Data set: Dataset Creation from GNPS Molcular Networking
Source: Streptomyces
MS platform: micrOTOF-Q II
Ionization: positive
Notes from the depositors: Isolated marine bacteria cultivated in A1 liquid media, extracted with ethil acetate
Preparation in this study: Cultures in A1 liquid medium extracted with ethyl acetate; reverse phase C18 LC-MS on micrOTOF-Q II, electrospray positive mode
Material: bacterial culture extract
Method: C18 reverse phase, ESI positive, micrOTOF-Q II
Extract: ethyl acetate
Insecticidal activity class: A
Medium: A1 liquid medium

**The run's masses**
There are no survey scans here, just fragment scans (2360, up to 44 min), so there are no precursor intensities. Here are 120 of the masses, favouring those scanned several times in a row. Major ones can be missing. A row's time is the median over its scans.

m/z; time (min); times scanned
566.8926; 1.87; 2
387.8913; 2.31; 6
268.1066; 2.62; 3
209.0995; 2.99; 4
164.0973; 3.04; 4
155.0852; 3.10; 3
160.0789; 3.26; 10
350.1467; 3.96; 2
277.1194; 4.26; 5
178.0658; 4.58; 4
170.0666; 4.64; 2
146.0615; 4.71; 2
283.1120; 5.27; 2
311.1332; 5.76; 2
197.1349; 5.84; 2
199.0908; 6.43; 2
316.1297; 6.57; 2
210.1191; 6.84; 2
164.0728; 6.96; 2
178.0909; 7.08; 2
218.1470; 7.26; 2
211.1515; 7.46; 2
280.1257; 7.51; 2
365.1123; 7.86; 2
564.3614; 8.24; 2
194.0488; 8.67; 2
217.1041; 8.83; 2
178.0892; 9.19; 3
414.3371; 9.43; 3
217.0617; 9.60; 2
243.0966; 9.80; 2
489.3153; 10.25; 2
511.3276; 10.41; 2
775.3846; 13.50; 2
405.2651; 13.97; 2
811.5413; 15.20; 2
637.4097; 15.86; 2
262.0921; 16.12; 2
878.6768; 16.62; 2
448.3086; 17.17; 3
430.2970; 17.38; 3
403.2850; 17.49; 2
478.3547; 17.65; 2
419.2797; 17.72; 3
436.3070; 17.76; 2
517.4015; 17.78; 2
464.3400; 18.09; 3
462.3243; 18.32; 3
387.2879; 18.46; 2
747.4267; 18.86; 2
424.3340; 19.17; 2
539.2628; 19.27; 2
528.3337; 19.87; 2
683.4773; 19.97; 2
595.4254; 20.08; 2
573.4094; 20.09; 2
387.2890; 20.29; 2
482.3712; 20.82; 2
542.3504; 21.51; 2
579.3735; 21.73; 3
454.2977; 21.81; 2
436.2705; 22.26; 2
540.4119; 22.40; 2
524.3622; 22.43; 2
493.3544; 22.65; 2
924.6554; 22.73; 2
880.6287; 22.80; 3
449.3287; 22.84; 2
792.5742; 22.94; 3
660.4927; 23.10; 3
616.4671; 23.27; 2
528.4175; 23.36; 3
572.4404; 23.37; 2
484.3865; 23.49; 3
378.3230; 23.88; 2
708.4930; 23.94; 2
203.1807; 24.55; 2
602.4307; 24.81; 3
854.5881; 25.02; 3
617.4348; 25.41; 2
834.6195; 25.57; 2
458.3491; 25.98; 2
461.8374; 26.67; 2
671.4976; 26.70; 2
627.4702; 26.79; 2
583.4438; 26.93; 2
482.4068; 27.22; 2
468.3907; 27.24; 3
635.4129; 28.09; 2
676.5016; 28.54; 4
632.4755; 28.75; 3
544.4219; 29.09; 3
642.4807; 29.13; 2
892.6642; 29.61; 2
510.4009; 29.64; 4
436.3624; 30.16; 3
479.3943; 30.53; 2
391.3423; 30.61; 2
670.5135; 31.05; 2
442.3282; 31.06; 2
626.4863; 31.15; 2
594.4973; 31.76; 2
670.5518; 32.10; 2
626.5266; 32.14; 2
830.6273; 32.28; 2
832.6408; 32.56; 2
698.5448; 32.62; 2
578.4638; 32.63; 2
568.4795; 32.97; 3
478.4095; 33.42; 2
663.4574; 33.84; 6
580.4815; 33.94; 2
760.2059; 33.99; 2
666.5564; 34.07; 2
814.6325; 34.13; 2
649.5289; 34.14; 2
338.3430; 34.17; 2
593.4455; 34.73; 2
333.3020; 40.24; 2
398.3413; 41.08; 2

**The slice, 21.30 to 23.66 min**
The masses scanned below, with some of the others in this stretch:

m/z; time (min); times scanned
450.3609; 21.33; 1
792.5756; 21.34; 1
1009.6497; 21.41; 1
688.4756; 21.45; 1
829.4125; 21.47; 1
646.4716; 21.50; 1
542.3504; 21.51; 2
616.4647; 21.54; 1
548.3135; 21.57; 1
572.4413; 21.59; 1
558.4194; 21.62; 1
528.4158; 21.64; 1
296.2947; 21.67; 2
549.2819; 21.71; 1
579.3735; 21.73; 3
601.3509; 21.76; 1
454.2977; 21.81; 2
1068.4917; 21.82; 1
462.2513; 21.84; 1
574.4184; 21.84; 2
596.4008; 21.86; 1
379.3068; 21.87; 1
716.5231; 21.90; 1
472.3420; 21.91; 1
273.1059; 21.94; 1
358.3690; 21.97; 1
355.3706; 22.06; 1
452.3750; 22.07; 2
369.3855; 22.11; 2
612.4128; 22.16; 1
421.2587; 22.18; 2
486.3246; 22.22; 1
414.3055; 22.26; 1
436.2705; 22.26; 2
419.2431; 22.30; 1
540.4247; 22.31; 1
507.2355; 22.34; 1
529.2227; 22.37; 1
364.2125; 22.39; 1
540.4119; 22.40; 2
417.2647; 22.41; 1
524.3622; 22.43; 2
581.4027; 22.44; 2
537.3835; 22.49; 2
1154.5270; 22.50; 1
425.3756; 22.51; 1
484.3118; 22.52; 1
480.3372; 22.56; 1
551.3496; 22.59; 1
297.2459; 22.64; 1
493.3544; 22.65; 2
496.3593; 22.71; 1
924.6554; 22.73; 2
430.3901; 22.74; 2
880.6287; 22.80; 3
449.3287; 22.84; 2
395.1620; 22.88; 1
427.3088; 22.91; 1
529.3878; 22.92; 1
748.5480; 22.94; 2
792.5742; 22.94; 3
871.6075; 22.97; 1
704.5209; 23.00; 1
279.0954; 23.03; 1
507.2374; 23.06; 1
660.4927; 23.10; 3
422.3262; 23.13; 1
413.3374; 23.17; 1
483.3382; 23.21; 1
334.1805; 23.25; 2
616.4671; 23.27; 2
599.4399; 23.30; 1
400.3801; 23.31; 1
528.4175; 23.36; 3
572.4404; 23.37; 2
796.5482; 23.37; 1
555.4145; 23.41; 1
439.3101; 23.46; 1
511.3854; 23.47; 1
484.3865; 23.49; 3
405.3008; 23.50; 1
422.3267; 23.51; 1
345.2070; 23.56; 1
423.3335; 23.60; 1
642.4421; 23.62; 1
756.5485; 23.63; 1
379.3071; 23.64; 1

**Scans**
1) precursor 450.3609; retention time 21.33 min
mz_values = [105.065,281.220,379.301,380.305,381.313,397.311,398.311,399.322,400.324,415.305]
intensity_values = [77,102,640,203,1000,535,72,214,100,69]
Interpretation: Ion formula probably C27H48NO4+.

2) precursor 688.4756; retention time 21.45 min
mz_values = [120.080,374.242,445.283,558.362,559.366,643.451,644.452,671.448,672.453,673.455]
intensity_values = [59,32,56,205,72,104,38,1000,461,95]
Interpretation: Neutral losses: NH3 to 671.448, CH3NO to 643.451. Formula candidates: C40H66NO8+, score 0.12.

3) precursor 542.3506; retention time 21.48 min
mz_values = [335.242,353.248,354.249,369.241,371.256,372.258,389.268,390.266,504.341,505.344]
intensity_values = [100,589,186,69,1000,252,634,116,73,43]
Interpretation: C32H48NO6+; most likely C32H44O6 as [M+NH4]+. No structure assigned.
Annotated peaks:
  335.242 = C17H35O6+
  353.248 = C24H33O2+
  369.241 = C24H33O3+
  371.256 = C24H35O3+
  389.268 = C24H37O4+
  390.266 = C23H36NO4+

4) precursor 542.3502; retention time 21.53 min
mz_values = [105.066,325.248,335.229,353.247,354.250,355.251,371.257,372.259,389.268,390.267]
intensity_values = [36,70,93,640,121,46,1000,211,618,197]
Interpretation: C32H48NO6+; most likely C32H44O6 as [M+NH4]+. No structure assigned.
Annotated peaks:
  325.248 = C23H33O+
  353.247 = C24H33O2+
  371.257 = C24H35O3+
  389.268 = C24H37O4+

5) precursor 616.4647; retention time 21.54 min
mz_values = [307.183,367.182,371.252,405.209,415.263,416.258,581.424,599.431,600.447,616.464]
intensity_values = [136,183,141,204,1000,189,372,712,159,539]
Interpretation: Neutral losses: NH3 to 599.431, H2O + NH3 to 581.424.

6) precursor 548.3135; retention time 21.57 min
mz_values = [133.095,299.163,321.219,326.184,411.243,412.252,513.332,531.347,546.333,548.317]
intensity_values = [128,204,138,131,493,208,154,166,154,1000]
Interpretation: By mass alone: 133.095 C5H13N2O2+. Formula candidates: C32H42N3O5+, score 0.15.

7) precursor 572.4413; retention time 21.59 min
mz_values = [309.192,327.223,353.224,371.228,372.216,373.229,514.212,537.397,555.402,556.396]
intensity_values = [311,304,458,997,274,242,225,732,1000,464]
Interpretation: Neutral losses: H2O + NH3 to 537.397.

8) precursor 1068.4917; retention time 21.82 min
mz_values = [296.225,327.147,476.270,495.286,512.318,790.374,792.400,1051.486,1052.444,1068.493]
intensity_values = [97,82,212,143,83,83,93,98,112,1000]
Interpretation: Ion formula probably C48H78NO25+. This ion alone may not settle the call.
Annotated peaks:
  476.270 = C19H42NO12+
  495.286 = C34H39O3+
  792.400 = C37H62NO17+
  1052.444 = C47H74NO25+ loss of CH4
  1068.493 = precursor

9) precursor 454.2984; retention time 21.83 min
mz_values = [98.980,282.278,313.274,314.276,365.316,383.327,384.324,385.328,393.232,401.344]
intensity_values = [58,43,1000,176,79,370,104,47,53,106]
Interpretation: Ion formula probably C21H45NO7P+. Likely class: Glycerophospholipids.
Annotated peaks:
  282.278 = C18H36NO+
  313.274 = C19H37O3+

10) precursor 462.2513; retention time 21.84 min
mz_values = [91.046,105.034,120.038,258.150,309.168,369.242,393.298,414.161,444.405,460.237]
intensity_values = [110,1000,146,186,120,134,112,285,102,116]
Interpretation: Unknown.

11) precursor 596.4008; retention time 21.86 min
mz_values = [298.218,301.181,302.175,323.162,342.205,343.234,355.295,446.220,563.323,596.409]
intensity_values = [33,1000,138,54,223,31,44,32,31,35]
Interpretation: Formula candidates: C36H54NO6+, score 0.09.

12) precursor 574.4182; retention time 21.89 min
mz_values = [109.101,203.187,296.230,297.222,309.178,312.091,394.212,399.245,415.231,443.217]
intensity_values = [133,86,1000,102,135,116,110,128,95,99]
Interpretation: By mass alone: 109.101 C8H13+.

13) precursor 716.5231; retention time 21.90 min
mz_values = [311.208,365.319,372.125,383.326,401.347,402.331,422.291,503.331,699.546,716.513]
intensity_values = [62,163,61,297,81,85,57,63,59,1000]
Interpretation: Formula candidates: C39H75NO8P+, score 0.25.

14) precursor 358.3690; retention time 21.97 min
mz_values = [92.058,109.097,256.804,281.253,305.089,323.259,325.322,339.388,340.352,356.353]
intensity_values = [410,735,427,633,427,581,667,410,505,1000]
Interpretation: Ion formula probably C22H48NO2+.

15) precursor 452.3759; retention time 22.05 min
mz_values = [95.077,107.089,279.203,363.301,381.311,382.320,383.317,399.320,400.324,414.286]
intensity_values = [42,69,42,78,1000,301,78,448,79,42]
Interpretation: Ion formula probably C27H50NO4+.
Chance of each structure for C27H46O4 [M+NH4]+:
  7alpha,12alpha,24-trihydroxy-5beta-cholestan-3-one, CC(C)C(O)CCC(C)C1CCC2C3C(O)CC4CC(=O)CCC4(C)C3CC(O)C12C 4%
  5alpha-Cholest-25-ene-3alpha,7alpha,12alpha,26-tetrol, CC(=CO)CCCC(C)C1CCC2C3C(O)CC4CC(O)CCC4(C)C3CC(O)C12C 4%
  3alpha,12alpha,25-Trihydroxy-5beta-cholestan-7-one, CC(CCCC(C)(C)O)C1CCC2C3C(=O)CC4CC(O)CCC4(C)C3CC(O)C12C 3%
  something else 89%
Annotated peaks:
  363.301 = C27H39+
  381.311 = C27H41O+
  399.320 = C27H43O2+ loss of 2 H2O + NH3

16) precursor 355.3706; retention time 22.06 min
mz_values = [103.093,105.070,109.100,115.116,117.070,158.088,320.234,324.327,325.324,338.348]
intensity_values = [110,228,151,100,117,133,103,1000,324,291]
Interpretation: C22H47N2O+; most likely C22H46N2O as [M+H]+. No structure assigned. This scan alone may not settle the call.
Annotated peaks:
  105.070 = C8H9+
  109.100 = C8H13+
  324.327 = C21H42NO+ loss of CH5N

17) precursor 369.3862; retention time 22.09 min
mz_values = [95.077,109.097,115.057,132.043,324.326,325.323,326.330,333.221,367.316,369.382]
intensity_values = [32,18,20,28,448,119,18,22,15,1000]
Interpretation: Likely Stearamidopropyl dimethylamine, CCCCCCCCCCCCCCCCCC(=O)NCCCN(C)C or a close isomer (C23H48N2O, [M+H]+). Likely class: Fatty Acyls.
Annotated peaks:
  324.326 = C21H42NO+ loss of C2H7N
  325.323 = C20H41N2O+ loss of C3H8
  369.382 = precursor

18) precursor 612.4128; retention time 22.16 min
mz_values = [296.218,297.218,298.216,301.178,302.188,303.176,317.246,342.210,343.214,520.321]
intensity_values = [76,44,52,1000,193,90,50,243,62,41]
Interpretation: Formula candidates: C33H58NO9+, score 0.20.

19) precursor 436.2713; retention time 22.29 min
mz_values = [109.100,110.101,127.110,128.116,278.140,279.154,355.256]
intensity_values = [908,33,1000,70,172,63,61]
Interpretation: Ion formula probably C24H38NO6+.
Annotated peaks:
  109.100 = C8H13+
  127.110 = C8H15O+
  278.140 = C15H20NO4+

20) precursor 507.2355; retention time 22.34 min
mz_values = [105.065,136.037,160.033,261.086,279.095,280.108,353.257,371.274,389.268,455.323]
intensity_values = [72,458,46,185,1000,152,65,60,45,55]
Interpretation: Ion formula probably C25H35N2O9+.
Annotated peaks:
  105.065 = C3H9N2O2+
  136.037 = C7H6NO2+
  261.086 = C13H13N2O4+
  279.095 = C13H15N2O5+

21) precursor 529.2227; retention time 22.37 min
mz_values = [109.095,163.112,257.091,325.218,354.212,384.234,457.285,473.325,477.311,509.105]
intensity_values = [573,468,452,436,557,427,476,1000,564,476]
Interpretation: Ion formula probably C25H34N2NaO9+. This ion alone may not settle the call.

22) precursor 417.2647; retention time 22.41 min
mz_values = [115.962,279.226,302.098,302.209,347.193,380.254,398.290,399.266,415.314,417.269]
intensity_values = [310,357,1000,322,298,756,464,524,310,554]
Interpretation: Unassigned.

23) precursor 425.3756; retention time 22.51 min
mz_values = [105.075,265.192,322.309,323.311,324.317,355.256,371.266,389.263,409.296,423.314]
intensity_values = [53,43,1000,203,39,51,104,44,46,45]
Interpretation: Ion formula probably C25H49N2O3+. Likely class: Carboxylic acids and derivatives.
Chance of each structure:
  CCCCCCCCC=CCCCCCCCC(=O)NCCC[N+](C)(C)CC(=O)[O-] as [M+H]+ 43%
  CCCCCCCCC=CCCCCCCCC(=O)NCCC[N+](C)(C)CC(=O)O as [M]+ 5%
  something else 52%
Annotated peaks:
  322.309 = C21H40NO+

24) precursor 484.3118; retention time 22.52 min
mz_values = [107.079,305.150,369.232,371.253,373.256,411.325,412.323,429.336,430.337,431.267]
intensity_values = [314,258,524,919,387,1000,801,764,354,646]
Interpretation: By mass alone: 107.079 C3H11N2O2+.

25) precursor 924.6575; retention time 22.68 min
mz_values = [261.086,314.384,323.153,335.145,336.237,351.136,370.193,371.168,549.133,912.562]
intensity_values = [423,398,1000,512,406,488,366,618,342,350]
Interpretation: Ion formula probably C48H95NO13P+.
Annotated peaks:
  261.086 = C11H18O5P+
  336.237 = C16H34NO6+
  371.168 = C18H27O8+

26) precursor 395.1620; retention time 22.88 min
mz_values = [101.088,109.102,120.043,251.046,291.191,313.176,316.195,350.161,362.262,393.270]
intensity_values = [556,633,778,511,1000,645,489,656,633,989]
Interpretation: By mass alone: 109.102 C8H13+.

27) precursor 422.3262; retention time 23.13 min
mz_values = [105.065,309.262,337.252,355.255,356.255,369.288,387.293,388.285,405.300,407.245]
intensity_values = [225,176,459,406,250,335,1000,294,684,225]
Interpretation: Ion formula probably C25H44NO4+.

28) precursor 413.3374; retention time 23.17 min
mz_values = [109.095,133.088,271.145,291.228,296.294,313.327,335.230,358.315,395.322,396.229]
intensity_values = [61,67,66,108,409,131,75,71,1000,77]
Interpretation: Neutral losses: H2O to 395.322. Formula candidates: C23H45N2O4+, score 0.16.

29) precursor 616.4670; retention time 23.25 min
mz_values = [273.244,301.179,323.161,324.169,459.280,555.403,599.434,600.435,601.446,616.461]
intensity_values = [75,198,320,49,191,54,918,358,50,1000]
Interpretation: Ion formula C30H66NO11+; adduct and structure open. Likely class: Organooxygen compounds. This scan alone may not settle the call.
Annotated peaks:
  301.179 = C19H25O3+
  459.280 = C20H43O11+
  555.403 = C28H59O10+ loss of C2H7NO
  599.434 = C30H63O11+ loss of NH3
  616.461 = precursor

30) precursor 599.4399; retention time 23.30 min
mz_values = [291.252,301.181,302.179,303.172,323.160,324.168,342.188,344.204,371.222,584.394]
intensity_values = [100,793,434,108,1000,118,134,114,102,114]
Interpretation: Ion formula C30H63O11+; adduct and structure open. This ion alone may not settle the call. Much of the strong signal is not assigned to this ion.

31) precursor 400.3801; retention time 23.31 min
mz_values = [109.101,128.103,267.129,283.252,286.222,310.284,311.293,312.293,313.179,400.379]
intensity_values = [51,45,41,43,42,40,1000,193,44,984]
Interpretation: Ion formula probably C24H50NO3+.
Annotated peaks:
  109.101 = C8H13+
  311.293 = C20H39O2+ loss of C4H11NO
  400.379 = precursor

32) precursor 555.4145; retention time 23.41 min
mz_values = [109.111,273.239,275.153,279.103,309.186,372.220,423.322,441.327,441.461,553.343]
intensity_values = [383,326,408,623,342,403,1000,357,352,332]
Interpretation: Ion formula C28H59O10+; adduct and structure open. This ion alone may not settle the call. Much of the strong signal is not assigned to this ion.

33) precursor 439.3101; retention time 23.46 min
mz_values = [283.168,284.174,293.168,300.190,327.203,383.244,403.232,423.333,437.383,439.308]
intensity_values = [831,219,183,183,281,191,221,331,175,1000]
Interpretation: Neutral losses: C4H8 to 383.244.

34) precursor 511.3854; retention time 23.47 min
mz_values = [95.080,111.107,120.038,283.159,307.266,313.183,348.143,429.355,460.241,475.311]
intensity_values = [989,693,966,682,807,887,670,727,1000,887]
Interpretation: Ion formula C26H55O9+; adduct and structure open. This ion alone may not settle the call. Much of the strong signal is not assigned to this ion.

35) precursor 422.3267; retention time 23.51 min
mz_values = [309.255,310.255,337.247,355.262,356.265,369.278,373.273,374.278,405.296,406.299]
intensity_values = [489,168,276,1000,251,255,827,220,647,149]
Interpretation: Likely methyl (3alpha)-3-hydroxy-12-oxocholan-24-oate, COC(=O)CCC(C)C1CCC2C3CCC4CC(O)CCC4(C)C3CC(=O)C12C or a close isomer (C25H40O4, [M+NH4]+). Likely class: Steroids and steroid derivatives.
Chance of each structure for C25H40O4 [M+NH4]+:
  methyl (3alpha)-3-hydroxy-12-oxocholan-24-oate, COC(=O)CCC(C)C1CCC2C3CCC4CC(O)CCC4(C)C3CC(=O)C12C 34%
  COC1CCC2(C)C(CCC3C2CC(=O)C2(C)C(C(C)CCC(=O)O)CCC32)C1 9%
  COC(=O)CCC(C)C1CCC2C3CCC4CCCCC4(C)C3C(O)C(=O)C12C 3%
  something else 54%
Annotated peaks:
  309.255 = C23H33+
  337.247 = C24H33O+
  355.262 = C24H35O2+
  369.278 = C25H37O2+ loss of 2 H2O + NH3
  373.273 = C24H37O3+
  405.296 = C25H41O4+ loss of NH3

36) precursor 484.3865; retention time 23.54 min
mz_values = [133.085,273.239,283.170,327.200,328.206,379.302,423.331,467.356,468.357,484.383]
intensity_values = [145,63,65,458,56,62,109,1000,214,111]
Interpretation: C24H54NO8+; most likely C24H50O8 as [M+NH4]+. No structure assigned. Likely class: Organooxygen compounds.
Chance of each structure for C24H50O8 [M+NH4]+:
  CCCCCCCCCCOCCOCCOCCOCCOCCOCCOCCO 49%
  CC(C)CCCCCCCOCCOCCOCCOCCOCCOCCOCCO 10%
  something else 41%
Annotated peaks:
  133.085 = C6H13O3+
  327.200 = C14H31O8+
  379.302 = C20H43O6+
  423.331 = C22H47O7+ loss of C2H7NO
  467.356 = C24H51O8+ loss of NH3
  484.383 = precursor

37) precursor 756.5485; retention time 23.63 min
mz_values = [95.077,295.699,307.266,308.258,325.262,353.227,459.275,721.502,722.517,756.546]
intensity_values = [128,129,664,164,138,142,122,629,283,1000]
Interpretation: Neutral losses: H2O + NH3 to 721.502.

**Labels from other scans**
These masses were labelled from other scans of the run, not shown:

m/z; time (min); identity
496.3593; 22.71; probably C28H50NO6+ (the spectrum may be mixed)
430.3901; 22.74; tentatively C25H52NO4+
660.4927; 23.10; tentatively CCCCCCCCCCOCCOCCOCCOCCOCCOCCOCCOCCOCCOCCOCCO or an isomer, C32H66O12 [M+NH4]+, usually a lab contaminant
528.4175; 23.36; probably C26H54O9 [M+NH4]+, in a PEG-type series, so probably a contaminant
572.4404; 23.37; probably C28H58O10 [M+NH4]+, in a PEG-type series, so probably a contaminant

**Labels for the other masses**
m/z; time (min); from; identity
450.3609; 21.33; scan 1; tentatively C27H48NO4+
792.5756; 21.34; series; likely an ethoxylated polymer, in a series with steps of C2H4O
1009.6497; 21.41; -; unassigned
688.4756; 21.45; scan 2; unassigned
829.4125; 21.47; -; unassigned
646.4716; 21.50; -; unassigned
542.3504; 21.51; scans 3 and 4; probably C32H44O6 [M+NH4]+
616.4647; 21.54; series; likely an ethoxylated polymer, in a series with steps of C2H4O
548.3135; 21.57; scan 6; unassigned
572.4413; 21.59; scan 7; unassigned
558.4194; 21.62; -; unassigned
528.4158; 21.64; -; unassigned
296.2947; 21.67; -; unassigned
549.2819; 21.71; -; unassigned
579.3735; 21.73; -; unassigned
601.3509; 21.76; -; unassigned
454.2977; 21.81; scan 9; tentatively C21H45NO7P+
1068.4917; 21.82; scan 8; tentatively C48H78NO25+
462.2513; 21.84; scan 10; unassigned
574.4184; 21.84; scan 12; unassigned
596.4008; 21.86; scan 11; unassigned
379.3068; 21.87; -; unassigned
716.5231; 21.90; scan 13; unassigned
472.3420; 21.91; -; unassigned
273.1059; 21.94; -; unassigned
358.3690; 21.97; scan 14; tentatively C22H48NO2+
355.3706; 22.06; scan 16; probably C22H46N2O [M+H]+
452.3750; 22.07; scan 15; tentatively C27H50NO4+
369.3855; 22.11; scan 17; likely Stearamidopropyl dimethylamine or an isomer, C23H48N2O [M+H]+, usually a lab contaminant
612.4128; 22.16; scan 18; unassigned
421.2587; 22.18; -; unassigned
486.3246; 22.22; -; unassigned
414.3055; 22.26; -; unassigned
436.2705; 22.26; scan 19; tentatively C24H38NO6+
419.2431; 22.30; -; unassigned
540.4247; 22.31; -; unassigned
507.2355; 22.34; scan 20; tentatively C25H35N2O9+
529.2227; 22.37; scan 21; tentatively C25H34N2NaO9+
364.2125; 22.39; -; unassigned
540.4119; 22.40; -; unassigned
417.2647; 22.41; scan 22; unassigned
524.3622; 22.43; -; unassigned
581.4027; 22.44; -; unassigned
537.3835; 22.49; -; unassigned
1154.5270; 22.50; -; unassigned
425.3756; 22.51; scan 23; tentatively C25H49N2O3+
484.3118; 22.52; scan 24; unassigned
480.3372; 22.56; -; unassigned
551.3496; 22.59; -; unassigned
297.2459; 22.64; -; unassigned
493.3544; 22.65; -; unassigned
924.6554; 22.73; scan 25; tentatively C48H95NO13P+, in a PEG-type series, so probably a contaminant
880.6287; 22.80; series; likely an ethoxylated polymer, in a series with steps of C2H4O
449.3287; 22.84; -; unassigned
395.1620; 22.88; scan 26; unassigned
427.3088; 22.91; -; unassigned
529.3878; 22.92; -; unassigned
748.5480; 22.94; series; likely an ethoxylated polymer, in a series with steps of C2H4O
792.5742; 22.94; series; likely an ethoxylated polymer, in a series with steps of C2H4O
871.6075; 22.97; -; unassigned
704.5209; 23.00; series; likely an ethoxylated polymer, in a series with steps of C2H4O
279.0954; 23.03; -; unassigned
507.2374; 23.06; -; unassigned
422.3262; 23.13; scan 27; tentatively C25H44NO4+
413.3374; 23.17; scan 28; unassigned
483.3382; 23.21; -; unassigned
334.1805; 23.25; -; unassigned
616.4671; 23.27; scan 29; probably C30H66NO11+, in a PEG-type series, so probably a contaminant
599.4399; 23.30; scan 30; probably C30H63O11+ (the spectrum may be mixed)
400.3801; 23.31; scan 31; tentatively C24H50NO3+
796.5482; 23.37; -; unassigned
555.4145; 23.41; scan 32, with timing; probably [M+H]+ of the molecule that gives 572.4404 (C28H58O10), in a PEG-type series, so probably a contaminant
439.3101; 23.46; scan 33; unassigned
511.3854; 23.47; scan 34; probably C26H55O9+ (the spectrum may be mixed)
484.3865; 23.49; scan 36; probably C24H50O8 [M+NH4]+
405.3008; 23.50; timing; probably [M+H]+ of the molecule that gives 422.3267 (C25H40O4)
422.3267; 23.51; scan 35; likely methyl (3alpha)-3-hydroxy-12-oxocholan-24-oate or an isomer, C25H40O4 [M+NH4]+
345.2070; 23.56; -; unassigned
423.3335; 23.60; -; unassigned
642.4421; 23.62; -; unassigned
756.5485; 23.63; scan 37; unassigned
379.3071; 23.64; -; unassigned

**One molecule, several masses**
- At 23.37 min, 2 masses probably come from one molecule, C28H58O10, in a PEG-type series, so probably a contaminant: 572.4404 [M+NH4]+ and 555.4145 [M+H]+.
- At 23.51 min, 2 masses probably come from one molecule, likely methyl (3alpha)-3-hydroxy-12-oxocholan-24-oate or an isomer (C25H40O4): 422.3267 [M+NH4]+ and 405.3008 [M+H]+.